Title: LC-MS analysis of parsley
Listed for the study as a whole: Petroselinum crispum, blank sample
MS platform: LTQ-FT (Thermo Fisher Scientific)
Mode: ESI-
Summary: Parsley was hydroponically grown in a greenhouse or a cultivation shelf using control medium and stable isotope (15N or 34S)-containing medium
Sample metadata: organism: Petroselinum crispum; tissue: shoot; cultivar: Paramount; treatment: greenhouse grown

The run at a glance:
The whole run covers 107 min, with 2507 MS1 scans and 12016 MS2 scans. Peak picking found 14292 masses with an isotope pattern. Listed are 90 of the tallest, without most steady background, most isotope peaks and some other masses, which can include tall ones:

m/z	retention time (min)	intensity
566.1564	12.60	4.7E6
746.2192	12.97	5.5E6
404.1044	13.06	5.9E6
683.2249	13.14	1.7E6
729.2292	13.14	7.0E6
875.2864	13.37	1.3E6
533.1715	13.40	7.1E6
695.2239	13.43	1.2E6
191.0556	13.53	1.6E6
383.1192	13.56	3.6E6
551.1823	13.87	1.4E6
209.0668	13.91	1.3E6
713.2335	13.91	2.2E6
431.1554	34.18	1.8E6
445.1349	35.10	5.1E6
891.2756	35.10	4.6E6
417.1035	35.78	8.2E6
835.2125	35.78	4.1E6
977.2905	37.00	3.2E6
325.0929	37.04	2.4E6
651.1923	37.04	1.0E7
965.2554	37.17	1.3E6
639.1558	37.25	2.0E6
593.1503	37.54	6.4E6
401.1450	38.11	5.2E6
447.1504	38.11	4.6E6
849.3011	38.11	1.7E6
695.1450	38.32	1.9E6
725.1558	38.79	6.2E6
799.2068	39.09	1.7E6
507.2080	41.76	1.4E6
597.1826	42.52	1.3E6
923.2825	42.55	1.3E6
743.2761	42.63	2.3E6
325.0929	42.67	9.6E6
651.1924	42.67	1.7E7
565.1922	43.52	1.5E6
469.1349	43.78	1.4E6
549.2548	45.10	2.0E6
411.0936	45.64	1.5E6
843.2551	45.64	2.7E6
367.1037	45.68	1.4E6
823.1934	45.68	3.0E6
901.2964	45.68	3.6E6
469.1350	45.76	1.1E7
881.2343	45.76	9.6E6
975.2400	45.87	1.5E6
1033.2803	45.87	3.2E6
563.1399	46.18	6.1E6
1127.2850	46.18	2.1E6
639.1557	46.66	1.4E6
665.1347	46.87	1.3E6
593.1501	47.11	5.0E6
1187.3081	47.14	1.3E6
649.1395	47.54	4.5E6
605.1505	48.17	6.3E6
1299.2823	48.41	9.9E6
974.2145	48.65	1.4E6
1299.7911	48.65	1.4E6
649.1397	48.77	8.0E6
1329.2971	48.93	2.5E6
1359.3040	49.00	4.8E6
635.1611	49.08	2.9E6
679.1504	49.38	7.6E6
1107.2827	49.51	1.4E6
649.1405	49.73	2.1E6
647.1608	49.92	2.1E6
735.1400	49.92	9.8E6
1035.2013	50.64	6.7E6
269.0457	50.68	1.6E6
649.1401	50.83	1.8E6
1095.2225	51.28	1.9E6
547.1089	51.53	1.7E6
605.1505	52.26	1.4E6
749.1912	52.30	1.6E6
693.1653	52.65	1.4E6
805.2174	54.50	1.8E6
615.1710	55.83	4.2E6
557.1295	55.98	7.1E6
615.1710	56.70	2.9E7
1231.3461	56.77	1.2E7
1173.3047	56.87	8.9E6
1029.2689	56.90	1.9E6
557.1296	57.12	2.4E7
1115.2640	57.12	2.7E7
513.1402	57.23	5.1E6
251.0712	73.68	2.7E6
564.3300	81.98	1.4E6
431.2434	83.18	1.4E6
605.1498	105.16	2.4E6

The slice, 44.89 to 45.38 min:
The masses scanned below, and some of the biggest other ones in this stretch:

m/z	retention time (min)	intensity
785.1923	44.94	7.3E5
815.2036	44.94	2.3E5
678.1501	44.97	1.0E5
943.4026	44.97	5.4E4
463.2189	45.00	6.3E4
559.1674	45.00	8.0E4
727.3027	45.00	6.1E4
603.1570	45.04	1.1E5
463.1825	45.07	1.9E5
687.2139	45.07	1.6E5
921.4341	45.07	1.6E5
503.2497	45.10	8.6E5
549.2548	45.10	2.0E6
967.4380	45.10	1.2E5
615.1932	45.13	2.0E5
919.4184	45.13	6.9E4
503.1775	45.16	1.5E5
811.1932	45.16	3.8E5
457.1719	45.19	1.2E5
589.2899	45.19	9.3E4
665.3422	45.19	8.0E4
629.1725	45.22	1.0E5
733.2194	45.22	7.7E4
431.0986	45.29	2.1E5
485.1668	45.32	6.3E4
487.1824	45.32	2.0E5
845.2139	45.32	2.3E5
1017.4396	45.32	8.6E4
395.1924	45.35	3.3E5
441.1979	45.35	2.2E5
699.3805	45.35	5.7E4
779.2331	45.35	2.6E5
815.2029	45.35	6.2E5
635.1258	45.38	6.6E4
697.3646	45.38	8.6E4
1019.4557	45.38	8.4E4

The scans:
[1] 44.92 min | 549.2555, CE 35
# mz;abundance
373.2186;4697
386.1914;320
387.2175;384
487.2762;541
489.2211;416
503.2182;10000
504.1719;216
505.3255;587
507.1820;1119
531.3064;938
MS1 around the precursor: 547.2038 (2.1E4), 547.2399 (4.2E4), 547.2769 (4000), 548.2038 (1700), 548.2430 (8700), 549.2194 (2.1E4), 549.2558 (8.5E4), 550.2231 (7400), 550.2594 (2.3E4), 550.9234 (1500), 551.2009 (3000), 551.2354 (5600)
Best ion formula, uncertain: C25H41O13-. A better scan would help confirm this.

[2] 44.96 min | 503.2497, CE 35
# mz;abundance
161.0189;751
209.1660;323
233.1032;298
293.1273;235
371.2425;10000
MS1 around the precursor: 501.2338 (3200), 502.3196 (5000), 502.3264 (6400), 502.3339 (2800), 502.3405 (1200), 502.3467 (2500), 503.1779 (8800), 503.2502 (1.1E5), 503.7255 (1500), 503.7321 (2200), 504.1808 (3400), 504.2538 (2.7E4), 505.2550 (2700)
Best ion formula, uncertain: C24H39O11-. Another ion of the same compound would help confirm this.
Peak assignments:
- m/z 371.2425 C20H35O6-

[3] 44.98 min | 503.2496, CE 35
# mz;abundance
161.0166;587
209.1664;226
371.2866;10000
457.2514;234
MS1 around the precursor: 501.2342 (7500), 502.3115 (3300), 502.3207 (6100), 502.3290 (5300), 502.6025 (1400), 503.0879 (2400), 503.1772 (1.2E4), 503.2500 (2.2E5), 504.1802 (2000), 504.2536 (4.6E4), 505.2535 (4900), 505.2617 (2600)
Best ion formula, uncertain: C24H39O11-. Another ion of the same compound would help confirm this. Some main peaks are unassigned, so the spectrum may be mixed.

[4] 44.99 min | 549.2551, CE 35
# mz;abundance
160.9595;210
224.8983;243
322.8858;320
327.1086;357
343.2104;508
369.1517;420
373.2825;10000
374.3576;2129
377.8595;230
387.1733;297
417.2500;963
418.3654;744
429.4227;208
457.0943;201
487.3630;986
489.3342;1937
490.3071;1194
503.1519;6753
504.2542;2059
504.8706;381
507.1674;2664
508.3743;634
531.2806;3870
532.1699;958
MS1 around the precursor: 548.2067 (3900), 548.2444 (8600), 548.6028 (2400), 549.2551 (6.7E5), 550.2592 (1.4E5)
Best ion formula, uncertain: C25H41O13-. A better scan would help confirm this. Some main peaks are unassigned, so the spectrum may be mixed.

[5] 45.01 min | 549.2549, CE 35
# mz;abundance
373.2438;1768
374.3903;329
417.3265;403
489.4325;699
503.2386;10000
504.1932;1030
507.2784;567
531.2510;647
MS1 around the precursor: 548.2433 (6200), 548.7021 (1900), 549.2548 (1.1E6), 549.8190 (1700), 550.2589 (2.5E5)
Best ion formula, uncertain: C25H41O13-. A better scan would help confirm this. Some main peaks are unassigned, so the spectrum may be mixed.

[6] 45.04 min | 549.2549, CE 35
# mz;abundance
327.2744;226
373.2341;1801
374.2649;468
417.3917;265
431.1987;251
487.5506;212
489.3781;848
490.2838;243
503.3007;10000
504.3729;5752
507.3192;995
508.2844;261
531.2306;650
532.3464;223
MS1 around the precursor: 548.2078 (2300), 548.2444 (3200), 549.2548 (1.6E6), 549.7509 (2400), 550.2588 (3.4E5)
Best ion formula, uncertain: C25H41O13-. A better scan would help confirm this. Some main peaks are unassigned, so the spectrum may be mixed.

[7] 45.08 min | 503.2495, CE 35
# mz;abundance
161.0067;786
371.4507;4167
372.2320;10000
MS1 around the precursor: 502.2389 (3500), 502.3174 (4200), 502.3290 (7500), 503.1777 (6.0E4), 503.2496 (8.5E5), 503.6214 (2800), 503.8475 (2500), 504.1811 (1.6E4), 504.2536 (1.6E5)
Likely formula C24H40O11 ([M-H]-, ion C24H39O11-). Another ion of the same compound would help confirm this.
Peak assignments:
- m/z 372.2320 C23H32O4-•

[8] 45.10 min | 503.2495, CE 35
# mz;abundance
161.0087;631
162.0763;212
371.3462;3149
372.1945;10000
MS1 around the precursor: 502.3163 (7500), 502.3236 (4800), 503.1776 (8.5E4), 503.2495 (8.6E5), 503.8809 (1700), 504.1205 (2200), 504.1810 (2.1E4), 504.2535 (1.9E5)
Best ion formula, uncertain: C24H39O11-. Another ion of the same compound would help confirm this.
Peak assignments:
- m/z 372.1945 C22H28O5-•
- m/z 161.0087 C5H5O6-

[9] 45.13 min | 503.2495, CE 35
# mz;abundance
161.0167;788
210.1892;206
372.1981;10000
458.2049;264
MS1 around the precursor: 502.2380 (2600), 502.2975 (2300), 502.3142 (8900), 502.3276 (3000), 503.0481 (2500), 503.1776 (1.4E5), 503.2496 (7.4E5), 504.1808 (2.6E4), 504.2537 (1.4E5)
Best ion formula, uncertain: C24H39O11-. Another ion of the same compound would help confirm this.

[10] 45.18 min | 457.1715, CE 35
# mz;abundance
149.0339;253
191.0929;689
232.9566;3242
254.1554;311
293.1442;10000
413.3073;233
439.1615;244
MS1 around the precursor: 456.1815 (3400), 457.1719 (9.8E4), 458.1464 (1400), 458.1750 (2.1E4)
Best ion formula, uncertain: C21H29O11-.

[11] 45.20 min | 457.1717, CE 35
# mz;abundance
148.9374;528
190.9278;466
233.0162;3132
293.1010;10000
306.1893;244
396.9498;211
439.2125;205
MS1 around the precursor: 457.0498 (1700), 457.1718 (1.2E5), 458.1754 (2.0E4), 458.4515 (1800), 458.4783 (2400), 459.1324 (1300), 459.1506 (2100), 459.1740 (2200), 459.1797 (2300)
Best ion formula, uncertain: C21H29O11-.

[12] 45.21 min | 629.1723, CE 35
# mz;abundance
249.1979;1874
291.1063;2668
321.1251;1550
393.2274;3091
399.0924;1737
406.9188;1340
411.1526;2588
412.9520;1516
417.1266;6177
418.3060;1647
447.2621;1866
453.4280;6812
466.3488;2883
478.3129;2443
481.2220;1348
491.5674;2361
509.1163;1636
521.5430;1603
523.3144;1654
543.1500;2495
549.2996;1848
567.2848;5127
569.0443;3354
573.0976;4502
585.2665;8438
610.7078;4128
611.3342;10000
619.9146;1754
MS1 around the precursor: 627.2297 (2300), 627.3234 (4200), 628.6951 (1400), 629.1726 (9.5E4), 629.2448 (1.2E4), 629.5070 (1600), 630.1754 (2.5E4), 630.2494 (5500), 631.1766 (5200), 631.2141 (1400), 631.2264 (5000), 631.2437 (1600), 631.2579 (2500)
Best ion formula, uncertain: C27H33O17-. Some main peaks are unassigned, so the spectrum may be mixed.

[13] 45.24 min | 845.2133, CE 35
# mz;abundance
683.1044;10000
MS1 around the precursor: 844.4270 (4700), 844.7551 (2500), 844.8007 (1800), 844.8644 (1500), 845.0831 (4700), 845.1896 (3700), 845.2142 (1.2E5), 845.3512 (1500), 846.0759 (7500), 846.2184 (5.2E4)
Best ion formula, uncertain: C39H41O21-. A better scan would help confirm this.

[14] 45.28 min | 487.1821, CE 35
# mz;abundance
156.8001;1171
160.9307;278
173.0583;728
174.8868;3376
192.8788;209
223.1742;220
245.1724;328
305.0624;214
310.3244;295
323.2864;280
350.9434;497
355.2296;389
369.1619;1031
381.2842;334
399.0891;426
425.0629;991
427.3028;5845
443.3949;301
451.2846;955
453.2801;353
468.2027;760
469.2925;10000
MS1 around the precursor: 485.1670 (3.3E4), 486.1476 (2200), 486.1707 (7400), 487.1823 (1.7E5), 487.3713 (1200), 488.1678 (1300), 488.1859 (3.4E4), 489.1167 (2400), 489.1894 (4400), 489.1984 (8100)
Best ion formula, uncertain: C22H31O12-. Some main peaks are unassigned, so the spectrum may be mixed.

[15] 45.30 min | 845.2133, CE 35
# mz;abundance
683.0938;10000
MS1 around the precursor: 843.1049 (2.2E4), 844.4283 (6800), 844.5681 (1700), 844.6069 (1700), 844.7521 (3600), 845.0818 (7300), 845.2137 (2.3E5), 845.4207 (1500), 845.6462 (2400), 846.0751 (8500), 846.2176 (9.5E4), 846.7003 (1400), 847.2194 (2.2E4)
Best ion formula, uncertain: C39H41O21-. A better scan would help confirm this.

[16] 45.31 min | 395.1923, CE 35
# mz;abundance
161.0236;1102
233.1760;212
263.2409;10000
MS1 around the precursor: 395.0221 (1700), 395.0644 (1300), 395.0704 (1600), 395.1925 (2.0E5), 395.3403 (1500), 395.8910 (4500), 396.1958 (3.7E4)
Best ion formula, uncertain: C17H31O10-. Another ion of the same compound would help confirm this. Some main peaks are unassigned, so the spectrum may be mixed.

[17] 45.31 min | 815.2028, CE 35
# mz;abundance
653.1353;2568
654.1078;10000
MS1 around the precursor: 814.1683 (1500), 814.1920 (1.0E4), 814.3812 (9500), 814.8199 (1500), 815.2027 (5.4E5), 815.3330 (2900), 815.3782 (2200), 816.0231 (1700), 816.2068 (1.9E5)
Best ion formula, uncertain: C38H39O20-.
Possible structures for C36H36O18 [M+CH3COO]- (probability):
- CC1OC(Oc2c(-c3ccc(O)c(O)c3)oc3cc(O)cc(O)c3c2=O)C(O)C(O)C1OC1OC(COC(=O)C=Cc2ccc(O)cc2)C(O)C(O)C1O (0.08)
- CC1OC(OC2C(Oc3c(-c4ccc(O)c(O)c4)oc4cc(O)cc(O)c4c3=O)OC(COC(=O)C=Cc3ccc(O)cc3)C(O)C2O)C(O)C(O)C1O (0.04)
- something else (0.88)
Peak assignments:
- m/z 654.1078 C27H26O19-•
- m/z 653.1353 C28H29O18-

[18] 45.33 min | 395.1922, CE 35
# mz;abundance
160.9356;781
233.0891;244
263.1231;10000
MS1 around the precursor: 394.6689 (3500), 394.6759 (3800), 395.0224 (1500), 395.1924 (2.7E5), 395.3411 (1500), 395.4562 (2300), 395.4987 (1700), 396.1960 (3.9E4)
Best ion formula, uncertain: C17H31O10-. Another ion of the same compound would help confirm this. Some main peaks are unassigned, so the spectrum may be mixed.

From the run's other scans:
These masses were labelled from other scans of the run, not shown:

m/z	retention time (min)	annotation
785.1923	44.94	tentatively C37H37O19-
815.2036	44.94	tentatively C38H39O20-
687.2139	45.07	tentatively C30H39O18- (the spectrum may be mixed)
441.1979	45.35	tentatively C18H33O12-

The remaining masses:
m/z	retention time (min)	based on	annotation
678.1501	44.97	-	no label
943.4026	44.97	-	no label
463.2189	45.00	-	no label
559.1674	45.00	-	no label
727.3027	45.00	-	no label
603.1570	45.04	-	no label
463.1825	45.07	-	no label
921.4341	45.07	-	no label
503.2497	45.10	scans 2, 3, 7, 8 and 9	probably C24H40O11 [M-H]-
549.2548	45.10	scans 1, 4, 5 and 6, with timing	probably [M+HCOO]- of the molecule that gives 503.2497 (C24H40O11)
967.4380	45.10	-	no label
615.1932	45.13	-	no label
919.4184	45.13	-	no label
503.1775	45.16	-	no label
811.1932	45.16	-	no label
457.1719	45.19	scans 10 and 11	tentatively C21H29O11-
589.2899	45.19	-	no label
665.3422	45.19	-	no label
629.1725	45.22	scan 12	tentatively C27H33O17- (the spectrum may be mixed)
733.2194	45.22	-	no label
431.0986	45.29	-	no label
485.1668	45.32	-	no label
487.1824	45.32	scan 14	tentatively C22H31O12- (the spectrum may be mixed)
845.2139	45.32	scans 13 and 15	tentatively C39H41O21-
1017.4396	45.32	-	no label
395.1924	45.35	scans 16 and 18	tentatively C17H31O10- (the spectrum may be mixed)
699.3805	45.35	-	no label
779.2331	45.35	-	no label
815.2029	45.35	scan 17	tentatively C38H39O20-
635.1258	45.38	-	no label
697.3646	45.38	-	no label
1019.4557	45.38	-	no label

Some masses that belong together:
- At 45.10 min, 2 masses probably come from one molecule, C24H40O11: 503.2497 [M-H]- and 549.2548 [M+HCOO]-.